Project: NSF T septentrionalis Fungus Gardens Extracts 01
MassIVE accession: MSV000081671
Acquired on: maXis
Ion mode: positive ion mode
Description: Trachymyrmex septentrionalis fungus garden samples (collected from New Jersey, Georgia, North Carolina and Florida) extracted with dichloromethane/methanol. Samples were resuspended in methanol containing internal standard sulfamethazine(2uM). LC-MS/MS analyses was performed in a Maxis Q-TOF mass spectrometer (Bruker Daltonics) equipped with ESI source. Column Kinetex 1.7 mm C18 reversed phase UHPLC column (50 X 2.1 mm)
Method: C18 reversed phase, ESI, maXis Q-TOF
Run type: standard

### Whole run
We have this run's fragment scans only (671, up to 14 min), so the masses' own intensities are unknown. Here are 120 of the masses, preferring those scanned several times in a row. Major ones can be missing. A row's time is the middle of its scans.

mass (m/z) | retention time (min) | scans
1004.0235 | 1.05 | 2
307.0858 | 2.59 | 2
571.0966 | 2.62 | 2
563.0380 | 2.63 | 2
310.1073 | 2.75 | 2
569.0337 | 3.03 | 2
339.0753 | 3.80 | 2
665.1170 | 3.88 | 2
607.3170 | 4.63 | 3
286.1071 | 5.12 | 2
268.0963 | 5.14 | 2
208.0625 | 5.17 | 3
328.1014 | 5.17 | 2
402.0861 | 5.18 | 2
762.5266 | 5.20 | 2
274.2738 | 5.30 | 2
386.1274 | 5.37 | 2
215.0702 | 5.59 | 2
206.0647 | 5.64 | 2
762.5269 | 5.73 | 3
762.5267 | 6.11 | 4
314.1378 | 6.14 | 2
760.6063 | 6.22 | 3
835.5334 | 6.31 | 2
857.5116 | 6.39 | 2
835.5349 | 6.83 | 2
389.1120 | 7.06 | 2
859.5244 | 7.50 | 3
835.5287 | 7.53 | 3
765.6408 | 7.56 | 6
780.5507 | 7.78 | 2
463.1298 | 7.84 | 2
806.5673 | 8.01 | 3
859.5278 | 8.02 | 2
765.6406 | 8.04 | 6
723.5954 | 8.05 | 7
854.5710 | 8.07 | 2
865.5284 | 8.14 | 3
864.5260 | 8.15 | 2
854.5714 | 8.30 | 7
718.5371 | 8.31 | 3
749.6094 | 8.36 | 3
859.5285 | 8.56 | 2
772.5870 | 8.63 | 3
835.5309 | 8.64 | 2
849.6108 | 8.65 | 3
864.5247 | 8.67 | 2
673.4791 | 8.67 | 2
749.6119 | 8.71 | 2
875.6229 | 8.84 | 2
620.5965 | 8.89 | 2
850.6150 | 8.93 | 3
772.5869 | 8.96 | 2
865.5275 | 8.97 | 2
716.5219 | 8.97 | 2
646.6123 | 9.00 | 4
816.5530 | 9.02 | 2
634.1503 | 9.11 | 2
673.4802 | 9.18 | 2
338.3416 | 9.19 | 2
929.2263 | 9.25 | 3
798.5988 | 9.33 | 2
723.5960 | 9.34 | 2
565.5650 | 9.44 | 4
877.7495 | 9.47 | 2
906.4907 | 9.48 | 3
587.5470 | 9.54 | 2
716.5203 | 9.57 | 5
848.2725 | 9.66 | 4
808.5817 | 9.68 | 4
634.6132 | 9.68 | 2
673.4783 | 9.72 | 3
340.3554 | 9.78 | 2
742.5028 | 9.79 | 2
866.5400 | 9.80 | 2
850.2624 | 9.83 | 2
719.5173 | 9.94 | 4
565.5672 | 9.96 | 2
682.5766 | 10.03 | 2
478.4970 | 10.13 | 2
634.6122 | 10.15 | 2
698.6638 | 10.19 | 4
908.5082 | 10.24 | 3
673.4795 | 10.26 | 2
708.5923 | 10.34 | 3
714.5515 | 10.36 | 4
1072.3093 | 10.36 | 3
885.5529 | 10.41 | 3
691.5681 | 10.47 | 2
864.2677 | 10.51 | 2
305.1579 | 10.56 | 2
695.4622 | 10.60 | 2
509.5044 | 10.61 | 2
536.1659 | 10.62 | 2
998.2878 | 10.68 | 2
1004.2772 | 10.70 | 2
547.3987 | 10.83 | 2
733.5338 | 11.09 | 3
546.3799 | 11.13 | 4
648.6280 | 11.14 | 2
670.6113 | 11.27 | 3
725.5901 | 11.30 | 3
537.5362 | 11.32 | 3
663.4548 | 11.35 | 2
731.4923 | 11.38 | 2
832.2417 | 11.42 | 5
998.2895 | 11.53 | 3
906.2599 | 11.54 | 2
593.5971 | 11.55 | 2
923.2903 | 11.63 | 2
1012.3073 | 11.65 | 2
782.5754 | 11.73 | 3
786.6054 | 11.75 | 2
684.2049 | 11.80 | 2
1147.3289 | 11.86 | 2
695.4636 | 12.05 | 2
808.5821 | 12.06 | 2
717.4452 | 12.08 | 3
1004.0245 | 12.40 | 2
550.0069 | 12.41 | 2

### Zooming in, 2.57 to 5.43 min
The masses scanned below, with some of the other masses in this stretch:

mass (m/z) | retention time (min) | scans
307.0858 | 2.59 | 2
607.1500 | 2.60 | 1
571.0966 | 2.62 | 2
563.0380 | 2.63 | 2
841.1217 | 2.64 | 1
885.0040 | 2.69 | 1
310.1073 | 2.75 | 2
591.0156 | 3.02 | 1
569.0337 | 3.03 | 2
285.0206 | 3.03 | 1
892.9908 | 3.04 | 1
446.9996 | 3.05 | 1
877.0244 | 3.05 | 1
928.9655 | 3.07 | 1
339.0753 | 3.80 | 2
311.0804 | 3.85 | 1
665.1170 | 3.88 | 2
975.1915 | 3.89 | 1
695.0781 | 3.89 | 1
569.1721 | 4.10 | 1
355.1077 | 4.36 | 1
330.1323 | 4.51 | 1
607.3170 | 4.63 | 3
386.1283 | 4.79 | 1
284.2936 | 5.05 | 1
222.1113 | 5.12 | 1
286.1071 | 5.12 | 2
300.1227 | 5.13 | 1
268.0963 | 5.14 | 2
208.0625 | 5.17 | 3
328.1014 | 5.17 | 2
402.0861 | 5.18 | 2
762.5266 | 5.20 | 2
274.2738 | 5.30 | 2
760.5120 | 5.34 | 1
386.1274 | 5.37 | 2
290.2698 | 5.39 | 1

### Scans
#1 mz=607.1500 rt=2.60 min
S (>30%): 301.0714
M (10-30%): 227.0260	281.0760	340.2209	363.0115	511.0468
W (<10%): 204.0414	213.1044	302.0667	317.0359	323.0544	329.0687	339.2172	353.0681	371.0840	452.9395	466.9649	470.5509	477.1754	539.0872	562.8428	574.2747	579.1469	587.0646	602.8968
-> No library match. No formula scored well.

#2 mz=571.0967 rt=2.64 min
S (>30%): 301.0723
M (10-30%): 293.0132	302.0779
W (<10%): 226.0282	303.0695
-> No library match. Formula candidates: C29H19N2O11+ 0.11.

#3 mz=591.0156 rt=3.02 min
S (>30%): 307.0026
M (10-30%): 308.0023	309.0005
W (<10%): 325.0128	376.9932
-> Ion formula C20H18Cl2N8NaO4S2+; adduct and structure open.

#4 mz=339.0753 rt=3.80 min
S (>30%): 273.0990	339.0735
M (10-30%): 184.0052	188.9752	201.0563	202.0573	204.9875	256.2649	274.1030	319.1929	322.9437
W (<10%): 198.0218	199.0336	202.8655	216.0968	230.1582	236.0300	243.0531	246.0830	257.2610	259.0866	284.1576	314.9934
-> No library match. Formula candidates: C13H15N4O5S+ 0.11.

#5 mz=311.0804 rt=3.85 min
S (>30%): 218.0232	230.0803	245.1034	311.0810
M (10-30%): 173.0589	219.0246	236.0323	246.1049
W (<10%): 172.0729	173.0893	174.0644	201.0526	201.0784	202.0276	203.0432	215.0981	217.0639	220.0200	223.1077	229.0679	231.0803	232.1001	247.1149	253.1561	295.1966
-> [M+H]+ of C12H14N4O4S; best candidate, uncertain: Sulfadimethoxine, COc1cc(NS(=O)(=O)c2ccc(N)cc2)nc(OC)n1. Likely class: Benzene and substituted derivatives.
Chance of each structure for C12H14N4O4S [M+H]+:
- Sulfadimethoxine, COc1cc(NS(=O)(=O)c2ccc(N)cc2)nc(OC)n1, p=57%
- sulphamoprine, COc1cc(OC)nc(NS(=O)(=O)c2ccc(N)cc2)n1, p=16%
- Sulfadoxine, COc1ncnc(NS(=O)(=O)c2ccc(N)cc2)c1OC, p=14%
- none of these, p=13%
Fragment ions:
- m/z 218.0232 C6H8N3O4S+ loss of C6H7N
- m/z 230.0803 C11H10N4O2+•
- m/z 245.1034 C12H13N4O2+ loss of H2O2S
- m/z 311.0810 C12H15N4O4S+ (precursor)

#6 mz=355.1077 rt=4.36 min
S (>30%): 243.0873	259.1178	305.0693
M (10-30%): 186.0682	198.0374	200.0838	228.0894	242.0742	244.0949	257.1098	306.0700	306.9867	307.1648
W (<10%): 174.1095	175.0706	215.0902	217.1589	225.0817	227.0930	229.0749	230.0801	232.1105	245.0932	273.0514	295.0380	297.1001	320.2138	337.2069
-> Ion C14H19N4O5S+, likely [M+H]+ of C14H18N4O5S; structure open. This scan alone may not settle the call.
Fragment ions:
- m/z 175.0706 C6H11N2O4+ loss of C8H8N2OS
- m/z 186.0682 C12H10O2+•
- m/z 198.0374 C12H8NS+
- m/z 227.0930 C12H11N4O+
- m/z 229.0749 C8H13N4O2S+ loss of C6H6O3
- m/z 242.0742 C13H12N3S+
- m/z 243.0873 C12H11N4O2+
- m/z 244.0949 C12H12N4O2+•
- m/z 259.1178 C13H15N4O2+ loss of CH4O3S
- m/z 295.0380 C12H11N2O5S+ loss of C2H8N2
- m/z 297.1001 C12H17N4O3S+ loss of C2H2O2
- m/z 305.0693 C13H13N4O3S+

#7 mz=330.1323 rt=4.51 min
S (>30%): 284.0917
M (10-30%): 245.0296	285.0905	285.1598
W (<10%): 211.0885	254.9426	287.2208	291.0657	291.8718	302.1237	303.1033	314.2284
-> Ion C18H20NO5+, likely [M+H]+ of C18H19NO5; structure open. This scan alone may not settle the call.
Fragment ions:
- m/z 284.0917 C16H14NO4+ loss of C2H6O

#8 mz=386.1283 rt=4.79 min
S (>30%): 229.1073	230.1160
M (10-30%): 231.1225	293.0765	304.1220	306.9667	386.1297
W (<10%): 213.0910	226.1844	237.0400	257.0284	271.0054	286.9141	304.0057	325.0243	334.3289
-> Ion C18H20N5O3S+, likely [M+H]+ of C18H19N5O3S; structure open.
Chance of each structure for C18H19N5O3S [M+H]+:
- Nc1ccc(S(=O)(=O)Nc2nc3ccccc3nc2N2CCOCC2)cc1, p=15%
- none of these, p=85%
Fragment ions:
- m/z 213.0910 C14H13O2+ loss of C4H7N5OS
- m/z 229.1073 C12H13N4O+ loss of C6H7NO2S
- m/z 230.1160 C12H14N4O+•
- m/z 304.1220 C14H18N5OS+ loss of C4H2O2
- m/z 386.1297 C18H20N5O3S+ (precursor)

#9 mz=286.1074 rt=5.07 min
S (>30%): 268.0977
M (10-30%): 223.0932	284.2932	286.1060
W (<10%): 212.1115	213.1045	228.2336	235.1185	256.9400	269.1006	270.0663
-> [M+H]+ of C16H15NO4; best candidate, uncertain: Coumarin 343, O=C(O)c1cc2cc3c4c(c2oc1=O)CCCN4CCC3.
Chance of each structure for C16H15NO4 [M+H]+:
- Coumarin 343, O=C(O)c1cc2cc3c4c(c2oc1=O)CCCN4CCC3, p=52%
- none of these, p=48%
Fragment ions:
- m/z 268.0977 C16H14NO3+ loss of H2O
- m/z 286.1060 C16H16NO4+ (precursor)

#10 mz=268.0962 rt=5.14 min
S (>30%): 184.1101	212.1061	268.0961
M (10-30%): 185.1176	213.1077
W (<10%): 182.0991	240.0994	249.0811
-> Ion formula C16H14NO3+; adduct and structure open. This scan alone may not settle the call.

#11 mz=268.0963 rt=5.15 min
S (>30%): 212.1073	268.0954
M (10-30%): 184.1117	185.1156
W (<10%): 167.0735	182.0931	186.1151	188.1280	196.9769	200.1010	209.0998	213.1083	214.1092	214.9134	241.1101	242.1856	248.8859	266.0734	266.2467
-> Ion formula C16H14NO3+; adduct and structure open. Likely class: Coumarins and derivatives. This scan alone may not settle the call.
Fragment ions:
- m/z 184.1117 C13H14N+ loss of C3O3
- m/z 212.1073 C14H14NO+ loss of C2O2
- m/z 268.0954 C16H14NO3+ (precursor)

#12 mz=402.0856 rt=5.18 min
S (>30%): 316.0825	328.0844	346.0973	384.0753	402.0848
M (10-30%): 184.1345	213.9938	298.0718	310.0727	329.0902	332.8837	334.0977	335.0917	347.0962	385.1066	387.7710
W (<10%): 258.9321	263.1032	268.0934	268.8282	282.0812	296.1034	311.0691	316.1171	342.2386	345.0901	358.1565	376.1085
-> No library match. No formula scored well. Mass differences fit H2O to 384.0753, C2H2O3 to 328.0844.

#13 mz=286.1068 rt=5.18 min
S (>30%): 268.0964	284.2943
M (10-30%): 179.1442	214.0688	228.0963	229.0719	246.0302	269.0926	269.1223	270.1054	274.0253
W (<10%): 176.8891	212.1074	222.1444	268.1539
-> Likely Coumarin 343, O=C(O)c1cc2cc3c4c(c2oc1=O)CCCN4CCC3 (C16H15NO4, [M+H]+). Some main peaks are unassigned, so the spectrum may be mixed.

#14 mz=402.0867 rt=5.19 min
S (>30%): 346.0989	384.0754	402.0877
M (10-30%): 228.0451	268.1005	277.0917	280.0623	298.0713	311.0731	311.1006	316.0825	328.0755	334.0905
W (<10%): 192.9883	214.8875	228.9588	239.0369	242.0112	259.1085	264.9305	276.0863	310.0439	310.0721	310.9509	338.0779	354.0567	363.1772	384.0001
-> Best ion formula, uncertain: C17H16N5O5S+.
Chance of each structure for C17H15N5O5S [M+H]+:
- Cc1[nH]n(-c2cccc(S(N)(=O)=O)c2)c(=O)c1N=Nc1ccccc1C(=O)O, p=38%
- none of these, p=62%
Fragment ions:
- m/z 239.0369 C11H11O4S+ loss of C6H5N5O
- m/z 242.0112 C9H8NO5S+ loss of C8H8N4
- m/z 259.1085 C14H15N2O3+ loss of C3HN3O2S
- m/z 276.0863 C14H14NO5+ loss of C3H2N4S
- m/z 277.0917 C12H13N4O4+ loss of C5H3NOS
- m/z 311.0731 C16H13N3O2S+•
- m/z 311.1006 C15H13N5O3+•
- m/z 316.0825 C17H10N5O2+
- m/z 328.0755 C16H14N3O3S+ loss of CH2N2O2
- m/z 338.0779 C17H12N3O5+ loss of H4N2S
- m/z 384.0754 C17H14N5O4S+ loss of H2O
- m/z 402.0877 C17H16N5O5S+ (precursor)

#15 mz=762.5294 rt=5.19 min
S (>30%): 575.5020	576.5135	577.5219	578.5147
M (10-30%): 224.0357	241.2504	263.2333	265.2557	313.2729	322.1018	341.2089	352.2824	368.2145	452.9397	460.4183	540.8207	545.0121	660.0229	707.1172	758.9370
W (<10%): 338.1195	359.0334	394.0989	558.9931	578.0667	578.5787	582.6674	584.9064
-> Level 3: PS 34:1 | C40H76NO10P | [M+H]+.
Fragment ions:
- m/z 313.2729 C19H37O3+
- m/z 338.1195 C9H25NO10P+
- m/z 341.2089 C15H34O6P+
- m/z 575.5020 C37H67O4+ loss of C3H10NO6P
- m/z 576.5135 C33H71NO4P+ loss of C7H6O6
- m/z 578.5147 C36H68NO4+ loss of C4H9O6P

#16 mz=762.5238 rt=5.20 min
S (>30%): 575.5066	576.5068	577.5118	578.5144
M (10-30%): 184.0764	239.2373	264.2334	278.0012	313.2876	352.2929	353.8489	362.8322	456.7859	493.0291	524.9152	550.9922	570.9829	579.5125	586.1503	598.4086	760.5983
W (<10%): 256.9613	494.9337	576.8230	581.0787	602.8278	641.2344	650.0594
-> Best ion formula, uncertain: C40H77NO10P+.

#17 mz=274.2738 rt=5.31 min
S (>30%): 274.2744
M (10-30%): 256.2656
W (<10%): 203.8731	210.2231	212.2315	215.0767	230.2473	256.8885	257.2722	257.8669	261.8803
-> Ion formula C16H36NO2+; adduct and structure open. This scan alone may not settle the call.

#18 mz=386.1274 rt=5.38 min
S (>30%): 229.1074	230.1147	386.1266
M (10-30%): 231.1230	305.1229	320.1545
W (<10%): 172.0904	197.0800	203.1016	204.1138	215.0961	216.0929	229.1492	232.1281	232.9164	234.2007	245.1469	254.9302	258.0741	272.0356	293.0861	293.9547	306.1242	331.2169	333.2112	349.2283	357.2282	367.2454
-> Ion C18H20N5O3S+, likely [M+H]+ of C18H19N5O3S; structure open.
Chance of each structure for C18H19N5O3S [M+H]+:
- COc1ccc(C)c(Nc2nccnc2NS(=O)(=O)c2cccc(N)c2)c1, p=21%
- none of these, p=79%
Fragment ions:
- m/z 215.0961 C8H15N4OS+ loss of C10H5NO2
- m/z 229.1074 C12H13N4O+ loss of C6H7NO2S
- m/z 231.1230 C12H15N4O+ loss of C6H5NO2S
- m/z 386.1266 C18H20N5O3S+ (precursor)

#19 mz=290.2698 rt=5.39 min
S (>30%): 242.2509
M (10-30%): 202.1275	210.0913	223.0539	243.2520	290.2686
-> Best ion formula, uncertain: C16H36NO3+. This scan alone may not settle the call. Some main peaks are unassigned, so the spectrum may be mixed.

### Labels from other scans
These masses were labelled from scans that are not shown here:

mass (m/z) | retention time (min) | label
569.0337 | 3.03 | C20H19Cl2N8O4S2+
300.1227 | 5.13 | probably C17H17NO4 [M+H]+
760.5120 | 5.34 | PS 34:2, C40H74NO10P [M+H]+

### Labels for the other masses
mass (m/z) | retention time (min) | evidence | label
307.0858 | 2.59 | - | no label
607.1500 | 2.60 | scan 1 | no label
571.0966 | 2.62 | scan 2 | no label
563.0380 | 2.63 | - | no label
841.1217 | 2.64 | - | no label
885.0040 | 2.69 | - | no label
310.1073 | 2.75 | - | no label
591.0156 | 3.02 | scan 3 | probably C20H18Cl2N8NaO4S2+
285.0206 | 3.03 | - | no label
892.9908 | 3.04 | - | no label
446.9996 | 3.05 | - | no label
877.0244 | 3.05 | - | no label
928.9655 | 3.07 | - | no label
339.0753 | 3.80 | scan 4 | no label
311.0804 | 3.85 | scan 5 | tentatively Sulfadimethoxine, C12H14N4O4S [M+H]+, often an added standard
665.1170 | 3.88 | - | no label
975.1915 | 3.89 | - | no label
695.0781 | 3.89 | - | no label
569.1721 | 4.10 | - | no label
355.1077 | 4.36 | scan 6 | probably C14H18N4O5S [M+H]+
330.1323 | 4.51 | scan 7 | probably C18H19NO5 [M+H]+
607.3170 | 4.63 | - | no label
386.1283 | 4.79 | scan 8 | probably C18H19N5O3S [M+H]+
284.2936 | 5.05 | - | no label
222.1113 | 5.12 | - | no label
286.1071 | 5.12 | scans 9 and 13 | likely Coumarin 343, C16H15NO4 [M+H]+ (the spectrum may be mixed), usually a lab contaminant
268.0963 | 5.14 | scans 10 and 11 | probably C16H14NO3+
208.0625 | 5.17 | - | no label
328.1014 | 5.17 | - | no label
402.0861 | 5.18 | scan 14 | tentatively C17H16N5O5S+
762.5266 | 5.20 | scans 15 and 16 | PS 34:1, C40H76NO10P [M+H]+
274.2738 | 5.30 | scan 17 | probably C16H36NO2+
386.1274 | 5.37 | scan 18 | probably C18H19N5O3S [M+H]+
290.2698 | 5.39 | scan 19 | tentatively C16H36NO3+ (the spectrum may be mixed)